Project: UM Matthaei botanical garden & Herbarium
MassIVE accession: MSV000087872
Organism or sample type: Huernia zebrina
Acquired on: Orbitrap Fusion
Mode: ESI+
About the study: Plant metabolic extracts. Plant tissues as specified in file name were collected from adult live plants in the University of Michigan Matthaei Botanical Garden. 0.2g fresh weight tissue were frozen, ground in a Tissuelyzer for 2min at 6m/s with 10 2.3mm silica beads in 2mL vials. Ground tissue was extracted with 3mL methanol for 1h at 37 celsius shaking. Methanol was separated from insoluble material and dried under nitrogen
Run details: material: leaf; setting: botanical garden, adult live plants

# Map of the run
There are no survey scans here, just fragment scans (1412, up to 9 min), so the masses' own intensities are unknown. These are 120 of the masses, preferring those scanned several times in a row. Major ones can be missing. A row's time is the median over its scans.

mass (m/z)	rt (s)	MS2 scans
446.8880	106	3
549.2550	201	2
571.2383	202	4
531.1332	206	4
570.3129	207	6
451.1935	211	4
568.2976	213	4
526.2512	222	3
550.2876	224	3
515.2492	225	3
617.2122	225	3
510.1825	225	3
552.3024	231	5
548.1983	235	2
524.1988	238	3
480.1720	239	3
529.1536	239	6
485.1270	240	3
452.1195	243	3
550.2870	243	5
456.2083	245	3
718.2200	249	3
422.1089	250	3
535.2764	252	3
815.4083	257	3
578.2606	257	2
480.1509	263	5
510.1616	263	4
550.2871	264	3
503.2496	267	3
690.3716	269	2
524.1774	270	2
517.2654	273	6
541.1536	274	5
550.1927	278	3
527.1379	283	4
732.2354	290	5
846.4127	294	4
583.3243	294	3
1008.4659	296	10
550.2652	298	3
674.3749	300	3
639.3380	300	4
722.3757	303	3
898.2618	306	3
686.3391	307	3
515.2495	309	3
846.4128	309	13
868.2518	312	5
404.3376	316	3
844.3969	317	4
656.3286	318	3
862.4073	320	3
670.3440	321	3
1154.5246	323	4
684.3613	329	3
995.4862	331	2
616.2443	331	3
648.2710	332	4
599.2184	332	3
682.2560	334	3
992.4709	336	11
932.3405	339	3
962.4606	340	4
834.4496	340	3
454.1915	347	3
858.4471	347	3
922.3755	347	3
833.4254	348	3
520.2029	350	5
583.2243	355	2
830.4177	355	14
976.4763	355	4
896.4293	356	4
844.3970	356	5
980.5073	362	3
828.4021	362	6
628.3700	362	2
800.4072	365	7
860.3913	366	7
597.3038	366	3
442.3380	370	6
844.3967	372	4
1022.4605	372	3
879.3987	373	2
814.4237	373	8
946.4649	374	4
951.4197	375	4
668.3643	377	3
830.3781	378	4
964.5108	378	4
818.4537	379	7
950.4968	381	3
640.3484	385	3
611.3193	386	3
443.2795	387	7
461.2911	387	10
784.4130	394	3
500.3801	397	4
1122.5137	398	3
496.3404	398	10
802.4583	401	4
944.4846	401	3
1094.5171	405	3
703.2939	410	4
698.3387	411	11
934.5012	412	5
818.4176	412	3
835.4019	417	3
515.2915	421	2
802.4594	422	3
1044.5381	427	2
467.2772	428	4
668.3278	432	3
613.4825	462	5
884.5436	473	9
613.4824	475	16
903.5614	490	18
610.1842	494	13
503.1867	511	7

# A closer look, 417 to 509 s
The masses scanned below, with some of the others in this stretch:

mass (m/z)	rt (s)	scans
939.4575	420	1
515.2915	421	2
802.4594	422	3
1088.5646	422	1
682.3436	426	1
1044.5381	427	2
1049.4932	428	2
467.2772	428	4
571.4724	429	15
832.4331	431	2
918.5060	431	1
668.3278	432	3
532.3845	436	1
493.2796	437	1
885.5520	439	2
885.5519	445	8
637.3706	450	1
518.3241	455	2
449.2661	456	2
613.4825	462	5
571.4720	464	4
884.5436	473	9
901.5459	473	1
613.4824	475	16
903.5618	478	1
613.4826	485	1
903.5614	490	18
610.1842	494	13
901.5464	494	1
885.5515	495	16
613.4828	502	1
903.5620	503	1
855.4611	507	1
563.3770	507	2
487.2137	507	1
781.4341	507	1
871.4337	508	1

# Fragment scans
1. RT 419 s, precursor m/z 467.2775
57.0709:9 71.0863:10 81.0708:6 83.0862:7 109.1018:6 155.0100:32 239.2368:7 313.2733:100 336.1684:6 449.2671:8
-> Ion formula probably C22H44O8P+. Estimated probability 0.68.
Fragment ions: m/z 57.0709 C4H9+; m/z 71.0863 C5H11+; m/z 81.0708 C6H9+; m/z 83.0862 C6H11+; m/z 109.1018 C8H13+; m/z 155.0100 C3H8O5P+; m/z 239.2368 C16H31O+; m/z 313.2733 C19H37O3+; m/z 449.2671 C22H42O7P+ loss of H2O

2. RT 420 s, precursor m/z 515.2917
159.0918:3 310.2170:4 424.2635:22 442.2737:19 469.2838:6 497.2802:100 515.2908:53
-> Ion formula probably C32H39N2O4+. Estimated probability 0.80.
Fragment ions: m/z 310.2170 C21H28NO+; m/z 424.2635 C30H34NO+ loss of C2H5NO3; m/z 442.2737 C30H36NO2+ loss of C2H3NO2; m/z 469.2838 C31H37N2O2+ loss of CH2O2; m/z 497.2802 C32H37N2O3+ loss of H2O; m/z 515.2908 precursor

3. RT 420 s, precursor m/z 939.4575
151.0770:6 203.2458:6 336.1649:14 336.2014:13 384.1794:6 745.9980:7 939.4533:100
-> Ion formula C45H72NaO19+; adduct and structure open. Another ion of the same compound would help confirm this.

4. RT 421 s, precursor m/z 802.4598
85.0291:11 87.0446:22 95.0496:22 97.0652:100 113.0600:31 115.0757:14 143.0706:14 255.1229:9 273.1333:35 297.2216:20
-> C40H68NO15+; most likely C40H64O15 as [M+NH4]+. No structure assigned. Estimated probability 0.99. Likely class: Steroids and steroid derivatives.
Fragment ions: m/z 85.0291 C4H5O2+; m/z 87.0446 C4H7O2+; m/z 95.0496 C6H7O+; m/z 97.0652 C6H9O+; m/z 113.0600 C6H9O2+; m/z 115.0757 C6H11O2+; m/z 143.0706 C7H11O3+; m/z 255.1229 C13H19O5+; m/z 273.1333 C13H21O6+; m/z 297.2216 C21H29O+

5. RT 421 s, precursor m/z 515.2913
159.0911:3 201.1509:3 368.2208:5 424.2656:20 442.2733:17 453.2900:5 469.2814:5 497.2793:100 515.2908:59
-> Ion formula probably C32H39N2O4+. Estimated probability 0.80.
Fragment ions: m/z 368.2208 C23H30NO3+; m/z 424.2656 C30H34NO+ loss of C2H5NO3; m/z 442.2733 C30H36NO2+ loss of C2H3NO2; m/z 453.2900 C31H37N2O+ loss of CH2O3; m/z 497.2793 C32H37N2O3+ loss of H2O; m/z 515.2908 precursor

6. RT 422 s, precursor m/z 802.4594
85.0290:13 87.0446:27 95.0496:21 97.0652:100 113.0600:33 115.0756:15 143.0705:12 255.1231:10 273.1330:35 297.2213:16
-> C40H68NO15+; most likely C40H64O15 as [M+NH4]+. No structure assigned. Estimated probability 0.99. Likely class: Steroids and steroid derivatives.
Fragment ions: m/z 85.0290 C4H5O2+; m/z 87.0446 C4H7O2+; m/z 95.0496 C6H7O+; m/z 97.0652 C6H9O+; m/z 113.0600 C6H9O2+; m/z 115.0756 C6H11O2+; m/z 143.0705 C7H11O3+; m/z 255.1231 C13H19O5+; m/z 273.1330 C13H21O6+; m/z 297.2213 C21H29O+

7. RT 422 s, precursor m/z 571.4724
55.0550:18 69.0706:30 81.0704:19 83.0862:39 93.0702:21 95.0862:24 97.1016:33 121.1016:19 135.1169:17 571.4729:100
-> Ion formula C37H63O4+; adduct and structure open. Estimated probability 0.99. Likely class: Glycerolipids.
Fragment ions: m/z 55.0550 C4H7+; m/z 69.0706 C5H9+; m/z 81.0704 C6H9+; m/z 83.0862 C6H11+; m/z 93.0702 C7H9+; m/z 95.0862 C7H11+; m/z 97.1016 C7H13+; m/z 121.1016 C9H13+; m/z 135.1169 C10H15+; m/z 571.4729 precursor

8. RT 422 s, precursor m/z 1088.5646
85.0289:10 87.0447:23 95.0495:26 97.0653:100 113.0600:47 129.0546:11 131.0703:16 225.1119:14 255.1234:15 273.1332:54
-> C53H86NO22+; most likely C53H82O22 as [M+NH4]+. No structure assigned. Estimated probability 0.72.
Fragment ions: m/z 85.0289 C4H5O2+; m/z 87.0447 C4H7O2+; m/z 95.0495 C6H7O+; m/z 97.0653 C6H9O+; m/z 113.0600 C6H9O2+; m/z 129.0546 C6H9O3+; m/z 131.0703 C6H11O3+; m/z 225.1119 C12H17O4+; m/z 255.1234 C13H19O5+; m/z 273.1332 C13H21O6+

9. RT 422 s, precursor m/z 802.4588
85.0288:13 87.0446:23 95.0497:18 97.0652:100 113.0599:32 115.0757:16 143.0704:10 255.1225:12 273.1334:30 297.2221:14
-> C40H68NO15+; most likely C40H64O15 as [M+NH4]+. No structure assigned. Estimated probability 0.99. Likely class: Steroids and steroid derivatives.
Fragment ions: m/z 85.0288 C4H5O2+; m/z 87.0446 C4H7O2+; m/z 95.0497 C6H7O+; m/z 97.0652 C6H9O+; m/z 113.0599 C6H9O2+; m/z 115.0757 C6H11O2+; m/z 143.0704 C7H11O3+; m/z 255.1225 C13H19O5+; m/z 273.1334 C13H21O6+; m/z 297.2221 C21H29O+

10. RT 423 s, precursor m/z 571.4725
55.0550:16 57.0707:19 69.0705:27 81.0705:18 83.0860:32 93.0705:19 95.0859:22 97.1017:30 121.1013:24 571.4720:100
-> Ion formula probably C37H63O4+.
Fragment ions: m/z 55.0550 C4H7+; m/z 57.0707 C4H9+; m/z 69.0705 C5H9+; m/z 81.0705 C6H9+; m/z 83.0860 C6H11+; m/z 93.0705 C7H9+; m/z 95.0859 C7H11+; m/z 97.1017 C7H13+; m/z 121.1013 C9H13+; m/z 571.4720 precursor

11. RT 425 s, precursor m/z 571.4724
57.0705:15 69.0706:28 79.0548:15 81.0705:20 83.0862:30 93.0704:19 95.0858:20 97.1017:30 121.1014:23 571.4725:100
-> Ion formula probably C37H63O4+.
Fragment ions: m/z 57.0705 C4H9+; m/z 69.0706 C5H9+; m/z 79.0548 C6H7+; m/z 81.0705 C6H9+; m/z 83.0862 C6H11+; m/z 93.0704 C7H9+; m/z 95.0858 C7H11+; m/z 97.1017 C7H13+; m/z 121.1014 C9H13+; m/z 571.4725 precursor

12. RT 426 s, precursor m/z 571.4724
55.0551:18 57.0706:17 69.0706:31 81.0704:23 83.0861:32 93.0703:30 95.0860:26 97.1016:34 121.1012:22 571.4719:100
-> Ion formula probably C37H63O4+.
Fragment ions: m/z 55.0551 C4H7+; m/z 57.0706 C4H9+; m/z 69.0706 C5H9+; m/z 81.0704 C6H9+; m/z 83.0861 C6H11+; m/z 93.0703 C7H9+; m/z 95.0860 C7H11+; m/z 97.1016 C7H13+; m/z 121.1012 C9H13+; m/z 571.4719 precursor

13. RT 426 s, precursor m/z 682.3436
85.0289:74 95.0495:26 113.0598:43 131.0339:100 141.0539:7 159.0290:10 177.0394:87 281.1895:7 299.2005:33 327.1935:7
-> Ion formula probably C34H52NO13+. Estimated probability 0.71.
Fragment ions: m/z 85.0289 C4H5O2+; m/z 95.0495 C6H7O+; m/z 113.0598 C6H9O2+; m/z 131.0339 C5H7O4+; m/z 141.0539 C7H9O3+; m/z 159.0290 C6H7O5+; m/z 177.0394 C6H9O6+; m/z 281.1895 C20H25O+; m/z 299.2005 C20H27O2+

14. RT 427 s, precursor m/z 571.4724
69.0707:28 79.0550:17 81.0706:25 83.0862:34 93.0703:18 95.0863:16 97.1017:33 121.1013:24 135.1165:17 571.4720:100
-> Ion formula probably C37H63O4+.
Fragment ions: m/z 69.0707 C5H9+; m/z 79.0550 C6H7+; m/z 81.0706 C6H9+; m/z 83.0862 C6H11+; m/z 93.0703 C7H9+; m/z 95.0863 C7H11+; m/z 97.1017 C7H13+; m/z 121.1013 C9H13+; m/z 135.1165 C10H15+; m/z 571.4720 precursor

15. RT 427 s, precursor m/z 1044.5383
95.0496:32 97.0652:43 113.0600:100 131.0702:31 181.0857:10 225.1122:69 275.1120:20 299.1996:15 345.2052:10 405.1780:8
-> C51H82NO21+; most likely C51H78O21 as [M+NH4]+. No structure assigned. Estimated probability 0.96.
Fragment ions: m/z 95.0496 C6H7O+; m/z 97.0652 C6H9O+; m/z 113.0600 C6H9O2+; m/z 131.0702 C6H11O3+; m/z 181.0857 C10H13O3+; m/z 225.1122 C12H17O4+; m/z 275.1120 C12H19O7+; m/z 299.1996 C20H27O2+; m/z 345.2052 C21H29O4+
Candidates for C51H78O21 [M+NH4]+, with the chance of each: 8% COC1CC(OC2CC3=CCC4C(=O)C(c5ccoc5C)CCC4C3(C)CC2O)OC(C)C1OC1CC(O)C(OC2CC(O)C(OC3CC(O)C(OC4OC(CO)C(O)C(O)C4O)C(C)O3)C(C)O2)C(C)O1 (in silico); 5% COC1CC(OC2C(O)CC(OC3C(O)CC(OC4C(O)CC(OC5CC6=CCC7C(=O)C(c8ccoc8C)CCC7C6(C)CC5O)OC4C)OC3C)OC2C)OC(C)C1OC1OC(CO)C(O)C(O)C1O (in silico); 87% not listed

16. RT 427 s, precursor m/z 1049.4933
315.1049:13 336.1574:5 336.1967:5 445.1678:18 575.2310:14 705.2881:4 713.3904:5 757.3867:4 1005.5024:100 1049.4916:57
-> Comes out with scan 15, and the two masses fit one molecule, C51H78O21, as [M+NH4]+ there and [M+Na]+ here. That would make the ion C51H78NaO21+.
Fragment ions: m/z 315.1049 C12H20NaO8+; m/z 445.1678 C18H30NaO11+; m/z 1005.5024 C50H78NaO19+ loss of CO2; m/z 1049.4916 precursor

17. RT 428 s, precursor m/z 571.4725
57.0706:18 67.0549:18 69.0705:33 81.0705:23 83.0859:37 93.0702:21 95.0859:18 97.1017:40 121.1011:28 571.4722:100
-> Ion formula C37H63O4+; adduct and structure open. Estimated probability 0.99. Likely class: Glycerolipids.
Fragment ions: m/z 57.0706 C4H9+; m/z 67.0549 C5H7+; m/z 69.0705 C5H9+; m/z 81.0705 C6H9+; m/z 83.0859 C6H11+; m/z 93.0702 C7H9+; m/z 95.0859 C7H11+; m/z 97.1017 C7H13+; m/z 121.1011 C9H13+; m/z 571.4722 precursor

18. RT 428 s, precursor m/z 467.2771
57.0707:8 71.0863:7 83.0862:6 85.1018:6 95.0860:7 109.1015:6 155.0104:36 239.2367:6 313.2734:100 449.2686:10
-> Ion formula probably C22H44O8P+. Estimated probability 0.68.
Fragment ions: m/z 57.0707 C4H9+; m/z 71.0863 C5H11+; m/z 83.0862 C6H11+; m/z 85.1018 C6H13+; m/z 95.0860 C7H11+; m/z 109.1015 C8H13+; m/z 155.0104 C3H8O5P+; m/z 239.2367 C16H31O+; m/z 313.2734 C19H37O3+; m/z 449.2686 C22H42O7P+ loss of H2O

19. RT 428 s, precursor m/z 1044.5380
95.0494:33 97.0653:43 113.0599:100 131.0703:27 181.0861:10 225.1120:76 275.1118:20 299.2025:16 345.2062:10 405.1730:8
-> C51H82NO21+; most likely C51H78O21 as [M+NH4]+. No structure assigned. Estimated probability 0.96. Likely class: Organooxygen compounds.
Fragment ions: m/z 95.0494 C6H7O+; m/z 97.0653 C6H9O+; m/z 113.0599 C6H9O2+; m/z 131.0703 C6H11O3+; m/z 181.0861 C10H13O3+; m/z 225.1120 C12H17O4+; m/z 275.1118 C12H19O7+; m/z 345.2062 C21H29O4+
Candidates for C51H78O21 [M+NH4]+, with the chance of each: 8% COC1CC(OC2CC3=CCC4C(=O)C(c5ccoc5C)CCC4C3(C)CC2O)OC(C)C1OC1CC(O)C(OC2CC(O)C(OC3CC(O)C(OC4OC(CO)C(O)C(O)C4O)C(C)O3)C(C)O2)C(C)O1 (in silico); 5% COC1CC(OC2C(O)CC(OC3C(O)CC(OC4C(O)CC(OC5CC6=CCC7C(=O)C(c8ccoc8C)CCC7C6(C)CC5O)OC4C)OC3C)OC2C)OC(C)C1OC1OC(CO)C(O)C(O)C1O (in silico); 87% not listed

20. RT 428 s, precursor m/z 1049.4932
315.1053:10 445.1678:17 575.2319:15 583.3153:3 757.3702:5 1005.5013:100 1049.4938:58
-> Comes out with scan 15, and the two masses fit one molecule, C51H78O21, as [M+NH4]+ there and [M+Na]+ here. The ion is then C51H78NaO21+.
Fragment ions: m/z 315.1053 C12H20NaO8+; m/z 445.1678 C18H30NaO11+; m/z 757.3702 C30H61O21+; m/z 1005.5013 C50H78NaO19+ loss of CO2; m/z 1049.4938 precursor

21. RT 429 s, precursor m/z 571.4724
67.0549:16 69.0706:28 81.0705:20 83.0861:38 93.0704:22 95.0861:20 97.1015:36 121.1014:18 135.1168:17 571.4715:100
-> Ion formula C37H63O4+; adduct and structure open. Estimated probability 0.99. Likely class: Glycerolipids.
Fragment ions: m/z 67.0549 C5H7+; m/z 69.0706 C5H9+; m/z 81.0705 C6H9+; m/z 83.0861 C6H11+; m/z 93.0704 C7H9+; m/z 95.0861 C7H11+; m/z 97.1015 C7H13+; m/z 121.1014 C9H13+; m/z 135.1168 C10H15+; m/z 571.4715 precursor

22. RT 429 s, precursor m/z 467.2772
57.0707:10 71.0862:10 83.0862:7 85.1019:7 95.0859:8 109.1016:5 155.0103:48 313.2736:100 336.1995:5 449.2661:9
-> Ion formula probably C22H44O8P+. Estimated probability 0.68.
Fragment ions: m/z 57.0707 C4H9+; m/z 71.0862 C5H11+; m/z 83.0862 C6H11+; m/z 85.1019 C6H13+; m/z 95.0859 C7H11+; m/z 109.1016 C8H13+; m/z 155.0103 C3H8O5P+; m/z 313.2736 C19H37O3+; m/z 449.2661 C22H42O7P+ loss of H2O

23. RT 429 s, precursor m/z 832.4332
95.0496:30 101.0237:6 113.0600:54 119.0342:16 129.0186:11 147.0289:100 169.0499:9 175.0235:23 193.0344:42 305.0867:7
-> By mass alone: 129.0186 C5H5O4+, 113.0600 C6H9O2+, 101.0237 C4H5O3+, 95.0496 C6H7O+.

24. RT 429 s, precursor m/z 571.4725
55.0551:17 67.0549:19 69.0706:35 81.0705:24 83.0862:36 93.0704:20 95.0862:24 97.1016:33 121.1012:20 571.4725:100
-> Ion formula C37H63O4+; adduct and structure open. Estimated probability 0.99. Likely class: Glycerolipids.
Fragment ions: m/z 55.0551 C4H7+; m/z 67.0549 C5H7+; m/z 69.0706 C5H9+; m/z 81.0705 C6H9+; m/z 83.0862 C6H11+; m/z 93.0704 C7H9+; m/z 95.0862 C7H11+; m/z 97.1016 C7H13+; m/z 121.1012 C9H13+; m/z 571.4725 precursor

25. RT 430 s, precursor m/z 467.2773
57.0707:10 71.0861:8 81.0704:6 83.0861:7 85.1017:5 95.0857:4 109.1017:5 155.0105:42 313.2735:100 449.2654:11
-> Ion formula probably C22H44O8P+. Estimated probability 0.68.
Fragment ions: m/z 57.0707 C4H9+; m/z 71.0861 C5H11+; m/z 81.0704 C6H9+; m/z 83.0861 C6H11+; m/z 85.1017 C6H13+; m/z 95.0857 C7H11+; m/z 109.1017 C8H13+; m/z 155.0105 C3H8O5P+; m/z 313.2735 C19H37O3+; m/z 449.2654 C22H42O7P+ loss of H2O

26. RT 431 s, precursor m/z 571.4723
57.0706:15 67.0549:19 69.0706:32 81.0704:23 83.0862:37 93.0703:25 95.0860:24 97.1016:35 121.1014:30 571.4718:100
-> Ion formula C37H63O4+; adduct and structure open. Estimated probability 0.99. Likely class: Glycerolipids.
Fragment ions: m/z 57.0706 C4H9+; m/z 67.0549 C5H7+; m/z 69.0706 C5H9+; m/z 81.0704 C6H9+; m/z 83.0862 C6H11+; m/z 93.0703 C7H9+; m/z 95.0860 C7H11+; m/z 97.1016 C7H13+; m/z 121.1014 C9H13+; m/z 571.4718 precursor

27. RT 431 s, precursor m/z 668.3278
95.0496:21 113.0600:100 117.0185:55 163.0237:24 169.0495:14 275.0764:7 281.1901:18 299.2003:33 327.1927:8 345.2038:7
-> C33H50NO13+; most likely C33H46O13 as [M+NH4]+. No structure assigned. Estimated probability 0.94.
Fragment ions: m/z 95.0496 C6H7O+; m/z 113.0600 C6H9O2+; m/z 117.0185 C4H5O4+; m/z 163.0237 C5H7O6+; m/z 169.0495 C8H9O4+; m/z 275.0764 C11H15O8+; m/z 281.1901 C20H25O+; m/z 299.2003 C20H27O2+

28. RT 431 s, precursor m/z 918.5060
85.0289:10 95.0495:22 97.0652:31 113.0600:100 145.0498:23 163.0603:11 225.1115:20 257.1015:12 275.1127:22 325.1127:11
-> C45H76NO18+; most likely C45H72O18 as [M+NH4]+. No structure assigned. Estimated probability 0.72.
Fragment ions: m/z 85.0289 C4H5O2+; m/z 95.0495 C6H7O+; m/z 97.0652 C6H9O+; m/z 113.0600 C6H9O2+; m/z 163.0603 C6H11O5+; m/z 225.1115 C12H17O4+; m/z 257.1015 C12H17O6+; m/z 275.1127 C12H19O7+; m/z 325.1127 C12H21O10+

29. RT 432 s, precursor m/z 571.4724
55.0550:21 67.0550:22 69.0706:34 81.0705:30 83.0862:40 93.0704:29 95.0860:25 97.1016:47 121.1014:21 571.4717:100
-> Ion formula C37H63O4+; adduct and structure open. Estimated probability 0.99. Likely class: Glycerolipids.
Fragment ions: m/z 55.0550 C4H7+; m/z 67.0550 C5H7+; m/z 69.0706 C5H9+; m/z 81.0705 C6H9+; m/z 83.0862 C6H11+; m/z 93.0704 C7H9+; m/z 95.0860 C7H11+; m/z 97.1016 C7H13+; m/z 121.1014 C9H13+; m/z 571.4717 precursor

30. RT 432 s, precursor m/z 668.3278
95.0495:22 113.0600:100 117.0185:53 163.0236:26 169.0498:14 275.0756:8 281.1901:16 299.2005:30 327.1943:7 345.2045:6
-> C33H50NO13+; most likely C33H46O13 as [M+NH4]+. No structure assigned. Estimated probability 0.94.
Fragment ions: m/z 95.0495 C6H7O+; m/z 113.0600 C6H9O2+; m/z 117.0185 C4H5O4+; m/z 163.0236 C5H7O6+; m/z 169.0498 C8H9O4+; m/z 275.0756 C11H15O8+; m/z 281.1901 C20H25O+; m/z 299.2005 C20H27O2+; m/z 327.1943 C21H27O3+

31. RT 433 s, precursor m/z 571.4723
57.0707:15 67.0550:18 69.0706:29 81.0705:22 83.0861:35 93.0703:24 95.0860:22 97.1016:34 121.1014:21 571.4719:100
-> Ion formula C37H63O4+; adduct and structure open. Estimated probability 0.99. Likely class: Glycerolipids.
Fragment ions: m/z 57.0707 C4H9+; m/z 67.0550 C5H7+; m/z 69.0706 C5H9+; m/z 81.0705 C6H9+; m/z 83.0861 C6H11+; m/z 93.0703 C7H9+; m/z 95.0860 C7H11+; m/z 97.1016 C7H13+; m/z 121.1014 C9H13+; m/z 571.4719 precursor

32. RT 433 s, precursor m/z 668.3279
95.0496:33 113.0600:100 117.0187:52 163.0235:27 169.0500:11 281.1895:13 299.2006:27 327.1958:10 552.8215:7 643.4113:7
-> C33H50NO13+; most likely C33H46O13 as [M+NH4]+. No structure assigned. Estimated probability 0.93.
Fragment ions: m/z 95.0496 C6H7O+; m/z 113.0600 C6H9O2+; m/z 117.0187 C4H5O4+; m/z 163.0235 C5H7O6+; m/z 169.0500 C8H9O4+; m/z 281.1895 C20H25O+; m/z 299.2006 C20H27O2+; m/z 327.1958 C21H27O3+

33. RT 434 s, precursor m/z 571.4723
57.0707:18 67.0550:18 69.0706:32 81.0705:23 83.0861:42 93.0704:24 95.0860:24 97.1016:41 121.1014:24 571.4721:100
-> Ion formula C37H63O4+; adduct and structure open. Estimated probability 0.99.
Fragment ions: m/z 57.0707 C4H9+; m/z 67.0550 C5H7+; m/z 69.0706 C5H9+; m/z 81.0705 C6H9+; m/z 83.0861 C6H11+; m/z 93.0704 C7H9+; m/z 95.0860 C7H11+; m/z 97.1016 C7H13+; m/z 121.1014 C9H13+; m/z 571.4721 precursor

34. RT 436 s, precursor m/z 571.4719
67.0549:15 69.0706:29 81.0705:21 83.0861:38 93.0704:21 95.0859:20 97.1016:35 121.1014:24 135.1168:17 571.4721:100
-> Ion formula C37H63O4+; adduct and structure open. Estimated probability 0.99.
Fragment ions: m/z 67.0549 C5H7+; m/z 69.0706 C5H9+; m/z 81.0705 C6H9+; m/z 83.0861 C6H11+; m/z 93.0704 C7H9+; m/z 95.0859 C7H11+; m/z 97.1016 C7H13+; m/z 121.1014 C9H13+; m/z 135.1168 C10H15+; m/z 571.4721 precursor

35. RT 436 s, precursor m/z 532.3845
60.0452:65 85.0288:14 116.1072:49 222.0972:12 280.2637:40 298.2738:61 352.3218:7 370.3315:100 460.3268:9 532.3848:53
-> Ion formula probably C28H54NO8+. Estimated probability 0.81.
Fragment ions: m/z 60.0452 C2H6NO+; m/z 85.0288 C4H5O2+; m/z 116.1072 C6H14NO+; m/z 222.0972 C8H16NO6+; m/z 280.2637 C18H34NO+; m/z 298.2738 C18H36NO2+; m/z 352.3218 C22H42NO2+; m/z 370.3315 C22H44NO3+; m/z 460.3268 C24H46NO7+ loss of C4H8O; m/z 532.3848 precursor

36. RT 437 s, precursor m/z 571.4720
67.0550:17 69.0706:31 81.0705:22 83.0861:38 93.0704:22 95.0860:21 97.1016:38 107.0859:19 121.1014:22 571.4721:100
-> Ion formula C37H63O4+; adduct and structure open. Estimated probability 0.99. Likely class: Glycerolipids.
Fragment ions: m/z 67.0550 C5H7+; m/z 69.0706 C5H9+; m/z 81.0705 C6H9+; m/z 83.0861 C6H11+; m/z 93.0704 C7H9+; m/z 95.0860 C7H11+; m/z 97.1016 C7H13+; m/z 107.0859 C8H11+; m/z 121.1014 C9H13+; m/z 571.4721 precursor

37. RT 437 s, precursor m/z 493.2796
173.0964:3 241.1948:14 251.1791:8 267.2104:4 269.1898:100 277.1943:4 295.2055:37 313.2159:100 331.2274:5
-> Ion formula C27H41O8+; adduct and structure open. Estimated probability 0.93.
Fragment ions: m/z 241.1948 C18H25+; m/z 251.1791 C19H23+; m/z 267.2104 C20H27+; m/z 269.1898 C19H25O+; m/z 295.2055 C21H27O+; m/z 313.2159 C21H29O2+; m/z 331.2274 C21H31O3+

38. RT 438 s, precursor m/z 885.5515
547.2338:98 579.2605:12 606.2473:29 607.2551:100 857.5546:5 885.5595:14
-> [M+H]+ of C55H72N4O6; a weak lead is Pheophytin-b, C=Cc1c(C)c2cc3nc(c4c5[nH]c(cc6nc(cc1[nH]2)C(C=O)=C6CC)c(C)c5C(=O)C4C(=O)OC)C(CCC(=O)OCC=C(C)CCCC(C)CCCC(C)CCCC(C)C)C3C or something close to it. Estimated probability 0.67. Likely class: Tetrapyrroles and derivatives.
Fragment ions: m/z 547.2338 C33H31N4O4+; m/z 579.2605 C34H35N4O5+; m/z 606.2473 C35H34N4O6+•; m/z 607.2551 C35H35N4O6+; m/z 857.5546 C54H73N4O5+ loss of CO; m/z 885.5595 precursor

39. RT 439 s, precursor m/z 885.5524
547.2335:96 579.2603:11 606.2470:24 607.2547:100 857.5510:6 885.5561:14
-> [M+H]+ of C55H72N4O6; a weak lead is Pheophytin-b, C=Cc1c(C)c2cc3nc(c4c5[nH]c(cc6nc(cc1[nH]2)C(C=O)=C6CC)c(C)c5C(=O)C4C(=O)OC)C(CCC(=O)OCC=C(C)CCCC(C)CCCC(C)CCCC(C)C)C3C or something close to it. Estimated probability 0.67. Likely class: Tetrapyrroles and derivatives.
Fragment ions: m/z 547.2335 C33H31N4O4+; m/z 579.2603 C34H35N4O5+; m/z 606.2470 C35H34N4O6+•; m/z 607.2547 C35H35N4O6+; m/z 885.5561 precursor

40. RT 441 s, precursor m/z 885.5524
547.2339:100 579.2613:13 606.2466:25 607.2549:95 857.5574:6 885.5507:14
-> [M+H]+ of C55H72N4O6; a weak lead is Pheophytin-b, C=Cc1c(C)c2cc3nc(c4c5[nH]c(cc6nc(cc1[nH]2)C(C=O)=C6CC)c(C)c5C(=O)C4C(=O)OC)C(CCC(=O)OCC=C(C)CCCC(C)CCCC(C)CCCC(C)C)C3C or something close to it. Estimated probability 0.67. Likely class: Tetrapyrroles and derivatives.
Fragment ions: m/z 547.2339 C33H31N4O4+; m/z 579.2613 C34H35N4O5+; m/z 606.2466 C35H34N4O6+•; m/z 607.2549 C35H35N4O6+; m/z 857.5574 C54H73N4O5+ loss of CO; m/z 885.5507 precursor

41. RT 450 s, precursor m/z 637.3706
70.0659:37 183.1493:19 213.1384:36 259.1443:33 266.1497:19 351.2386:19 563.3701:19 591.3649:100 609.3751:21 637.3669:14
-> Formula candidates: C33H53N2O10+, score 0.78. Under C33H53N2O10+: assigned product ions: 609.3751 C32H53N2O9+, 591.3649 C32H51N2O8+, 563.3701 C31H51N2O7+, 351.2386 C17H35O7+, 259.1443 C15H19N2O2+, 213.1384 C14H17N2+, 183.1493 C10H19N2O+, 70.0659 C4H8N+. Mass differences fit CO to 609.3751, CH2O2 to 591.3649, C2H2O3 to 563.3701.

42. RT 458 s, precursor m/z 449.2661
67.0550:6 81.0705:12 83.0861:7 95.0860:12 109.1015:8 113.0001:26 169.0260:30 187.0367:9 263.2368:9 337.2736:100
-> C22H42O7P+; most likely C22H41O7P as [M+H]+. No structure assigned. Estimated probability 0.96. Likely class: Glycerophospholipids.
Fragment ions: m/z 67.0550 C5H7+; m/z 81.0705 C6H9+; m/z 83.0861 C6H11+; m/z 95.0860 C7H11+; m/z 109.1015 C8H13+; m/z 113.0001 CH6O4P+; m/z 169.0260 C4H10O5P+; m/z 187.0367 C4H12O6P+; m/z 263.2368 C18H31O+; m/z 337.2736 C21H37O3+
Candidates for C22H41O7P [M+H]+, with the chance of each: 44% CCCCCC=CCC=CCCCCCCCC(=O)OCC(O)COP(=O)(O)OC; 5% CCCCCC=CCC=CCCCCCCCC(=O)OC(CO)COP(=O)(O)OC (in silico); 51% not listed

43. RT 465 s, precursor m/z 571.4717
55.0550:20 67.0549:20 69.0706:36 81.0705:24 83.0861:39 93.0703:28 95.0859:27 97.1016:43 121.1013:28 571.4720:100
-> Ion formula probably C37H63O4+.
Fragment ions: m/z 55.0550 C4H7+; m/z 67.0549 C5H7+; m/z 69.0706 C5H9+; m/z 81.0705 C6H9+; m/z 83.0861 C6H11+; m/z 93.0703 C7H9+; m/z 95.0859 C7H11+; m/z 97.1016 C7H13+; m/z 121.1013 C9H13+; m/z 571.4720 precursor

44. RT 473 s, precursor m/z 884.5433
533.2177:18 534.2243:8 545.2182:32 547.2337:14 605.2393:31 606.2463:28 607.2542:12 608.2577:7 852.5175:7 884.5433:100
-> Ion formula probably C55H71N4O6+. The selected precursor is its M+1 isotope peak. Estimated probability 0.57.

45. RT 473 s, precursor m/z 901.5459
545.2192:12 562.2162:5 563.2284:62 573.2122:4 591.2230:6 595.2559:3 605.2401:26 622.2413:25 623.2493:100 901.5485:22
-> [M+H]+ of C55H72N4O7; a weak lead is C=CC1=C(C)C2=NC1=CC1=NC(=C(CC)C1=CO)C=c1[nH]c3c(c1C)C(=O)C(O)(C(=O)OC)C=3C1=NC(=C2)C(C)C1CCC(=O)OCC=C(C)CCCC(C)CCCC(C)CCCC(C)C or something close to it. Estimated probability 0.51.
Fragment ions: m/z 545.2192 C33H29N4O4+; m/z 563.2284 C33H31N4O5+; m/z 573.2122 C34H29N4O5+; m/z 591.2230 C34H31N4O6+; m/z 605.2401 C35H33N4O6+; m/z 622.2413 C35H34N4O7+•; m/z 623.2493 C35H35N4O7+; m/z 901.5485 precursor

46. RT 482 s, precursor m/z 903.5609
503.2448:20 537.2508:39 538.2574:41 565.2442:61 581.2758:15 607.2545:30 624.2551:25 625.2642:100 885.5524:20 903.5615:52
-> [M+H]+ of C55H74N4O7; a weak lead is C=Cc1c(C)c2cc3nc(c4c5nc(cc6[nH]c(cc1[nH]2)c(C)c6CC)C(C)=C5C(=O)OC4(O)C(=O)OC)C(CCC(=O)OCC=C(C)CCCC(C)CCCC(C)CCCC(C)C)C3C or something close to it. Estimated probability 0.62. Likely class: Tetrapyrroles and derivatives.
Fragment ions: m/z 537.2508 C32H33N4O4+; m/z 565.2442 C33H33N4O5+; m/z 581.2758 C34H37N4O5+; m/z 607.2545 C35H35N4O6+; m/z 625.2642 C35H37N4O7+; m/z 885.5524 C55H73N4O6+ loss of H2O; m/z 903.5615 precursor

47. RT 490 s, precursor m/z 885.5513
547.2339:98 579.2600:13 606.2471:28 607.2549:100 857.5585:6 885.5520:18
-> [M+H]+ of C55H72N4O6; a weak lead is Pheophytin-b, C=Cc1c(C)c2cc3nc(c4c5[nH]c(cc6nc(cc1[nH]2)C(C=O)=C6CC)c(C)c5C(=O)C4C(=O)OC)C(CCC(=O)OCC=C(C)CCCC(C)CCCC(C)CCCC(C)C)C3C or something close to it. Estimated probability 0.67. Likely class: Tetrapyrroles and derivatives.
Fragment ions: m/z 547.2339 C33H31N4O4+; m/z 579.2600 C34H35N4O5+; m/z 606.2471 C35H34N4O6+•; m/z 607.2549 C35H35N4O6+; m/z 857.5585 C54H73N4O5+ loss of CO; m/z 885.5520 precursor

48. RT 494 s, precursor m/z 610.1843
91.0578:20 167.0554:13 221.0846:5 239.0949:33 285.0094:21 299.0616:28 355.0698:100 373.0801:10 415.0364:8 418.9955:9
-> Reads as siloxane background ion. Estimated probability 0.95.

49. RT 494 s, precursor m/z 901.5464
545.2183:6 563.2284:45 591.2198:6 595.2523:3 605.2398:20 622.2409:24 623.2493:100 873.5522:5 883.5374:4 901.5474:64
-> [M+H]+ of C55H72N4O7; a weak lead is C=CC1=C(C)C2=NC1=CC1=NC(=C(CC)C1=CO)C=c1[nH]c3c(c1C)C(=O)C(O)(C(=O)OC)C=3C1=NC(=C2)C(C)C1CCC(=O)OCC=C(C)CCCC(C)CCCC(C)CCCC(C)C or something close to it. Estimated probability 0.50.
Fragment ions: m/z 545.2183 C33H29N4O4+; m/z 563.2284 C33H31N4O5+; m/z 605.2398 C35H33N4O6+; m/z 622.2409 C35H34N4O7+•; m/z 623.2493 C35H35N4O7+; m/z 873.5522 C54H73N4O6+ loss of CO; m/z 883.5374 C55H71N4O6+ loss of H2O; m/z 901.5474 precursor

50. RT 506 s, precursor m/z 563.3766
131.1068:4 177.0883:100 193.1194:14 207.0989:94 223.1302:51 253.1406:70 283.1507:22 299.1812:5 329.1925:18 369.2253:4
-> Formula candidates: C27H56NaO10+, score 0.20.

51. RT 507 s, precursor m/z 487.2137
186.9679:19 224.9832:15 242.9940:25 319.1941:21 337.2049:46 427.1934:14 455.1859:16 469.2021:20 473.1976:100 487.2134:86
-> Formula candidates: C26H32N4NaO2S+, score 0.09. Mass differences fit H2O to 469.2021, C2H4O2 to 427.1934.

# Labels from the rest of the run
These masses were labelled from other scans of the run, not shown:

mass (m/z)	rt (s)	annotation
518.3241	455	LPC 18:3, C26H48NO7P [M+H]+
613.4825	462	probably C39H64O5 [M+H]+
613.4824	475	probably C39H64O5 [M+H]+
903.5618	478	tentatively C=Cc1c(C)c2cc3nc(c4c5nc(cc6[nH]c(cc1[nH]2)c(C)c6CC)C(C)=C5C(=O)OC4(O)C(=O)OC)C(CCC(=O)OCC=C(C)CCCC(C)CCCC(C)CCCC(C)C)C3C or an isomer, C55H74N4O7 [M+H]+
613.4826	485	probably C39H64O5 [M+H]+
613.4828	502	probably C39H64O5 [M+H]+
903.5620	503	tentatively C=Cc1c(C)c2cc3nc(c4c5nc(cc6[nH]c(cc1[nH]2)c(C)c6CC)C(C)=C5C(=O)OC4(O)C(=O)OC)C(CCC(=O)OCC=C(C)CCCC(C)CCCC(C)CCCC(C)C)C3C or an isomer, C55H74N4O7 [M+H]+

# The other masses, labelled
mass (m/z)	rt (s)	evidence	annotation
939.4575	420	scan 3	probably C45H72NaO19+
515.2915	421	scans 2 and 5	tentatively C32H39N2O4+
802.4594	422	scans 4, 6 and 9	probably C40H64O15 [M+NH4]+
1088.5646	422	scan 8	probably C53H82O22 [M+NH4]+
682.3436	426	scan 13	tentatively C34H52NO13+
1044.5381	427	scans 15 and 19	probably C51H78O21 [M+NH4]+
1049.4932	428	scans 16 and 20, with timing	probably [M+Na]+ of the molecule that gives 1044.5381 (C51H78O21)
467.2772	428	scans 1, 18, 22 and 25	tentatively C22H44O8P+
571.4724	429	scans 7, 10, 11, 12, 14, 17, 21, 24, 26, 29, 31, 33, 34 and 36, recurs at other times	C37H63O4+ (perhaps background, or a peak's tail)
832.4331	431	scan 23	not assigned
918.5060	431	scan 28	probably C45H72O18 [M+NH4]+
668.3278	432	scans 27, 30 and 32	probably C33H46O13 [M+NH4]+
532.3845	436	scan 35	tentatively C28H54NO8+
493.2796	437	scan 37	C27H41O8+
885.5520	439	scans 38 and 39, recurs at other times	tentatively Pheophytin-b or an isomer, C55H72N4O6 [M+H]+ (perhaps background, or a peak's tail)
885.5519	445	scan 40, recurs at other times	tentatively Pheophytin-b or an isomer, C55H72N4O6 [M+H]+ (perhaps background, or a peak's tail)
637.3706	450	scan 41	not assigned
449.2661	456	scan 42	probably C22H41O7P [M+H]+
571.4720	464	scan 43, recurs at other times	tentatively C37H63O4+ (perhaps background, or a peak's tail)
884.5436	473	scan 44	perhaps an isotope peak of C55H71N4O6+
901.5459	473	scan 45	tentatively C=CC1=C(C)C2=NC1=CC1=NC(=C(CC)C1=CO)C=c1[nH]c3c(c1C)C(=O)C(O)(C(=O)OC)C=3C1=NC(=C2)C(C)C1CCC(=O)OCC=C(C)CCCC(C)CCCC(C)CCCC(C)C or an isomer, C55H72N4O7 [M+H]+
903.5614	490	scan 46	tentatively C=Cc1c(C)c2cc3nc(c4c5nc(cc6[nH]c(cc1[nH]2)c(C)c6CC)C(C)=C5C(=O)OC4(O)C(=O)OC)C(CCC(=O)OCC=C(C)CCCC(C)CCCC(C)CCCC(C)C)C3C or an isomer, C55H74N4O7 [M+H]+
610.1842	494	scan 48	probably a siloxane background ion
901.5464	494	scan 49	tentatively C=CC1=C(C)C2=NC1=CC1=NC(=C(CC)C1=CO)C=c1[nH]c3c(c1C)C(=O)C(O)(C(=O)OC)C=3C1=NC(=C2)C(C)C1CCC(=O)OCC=C(C)CCCC(C)CCCC(C)CCCC(C)C or an isomer, C55H72N4O7 [M+H]+
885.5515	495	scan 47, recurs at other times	tentatively Pheophytin-b or an isomer, C55H72N4O6 [M+H]+ (perhaps background, or a peak's tail)
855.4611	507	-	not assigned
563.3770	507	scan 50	not assigned
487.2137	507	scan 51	not assigned
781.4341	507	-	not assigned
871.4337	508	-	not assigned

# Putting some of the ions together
- At 427 s, 2 masses probably come from one molecule, C51H78O21: 1044.5381 [M+NH4]+ and 1049.4932 [M+Na]+.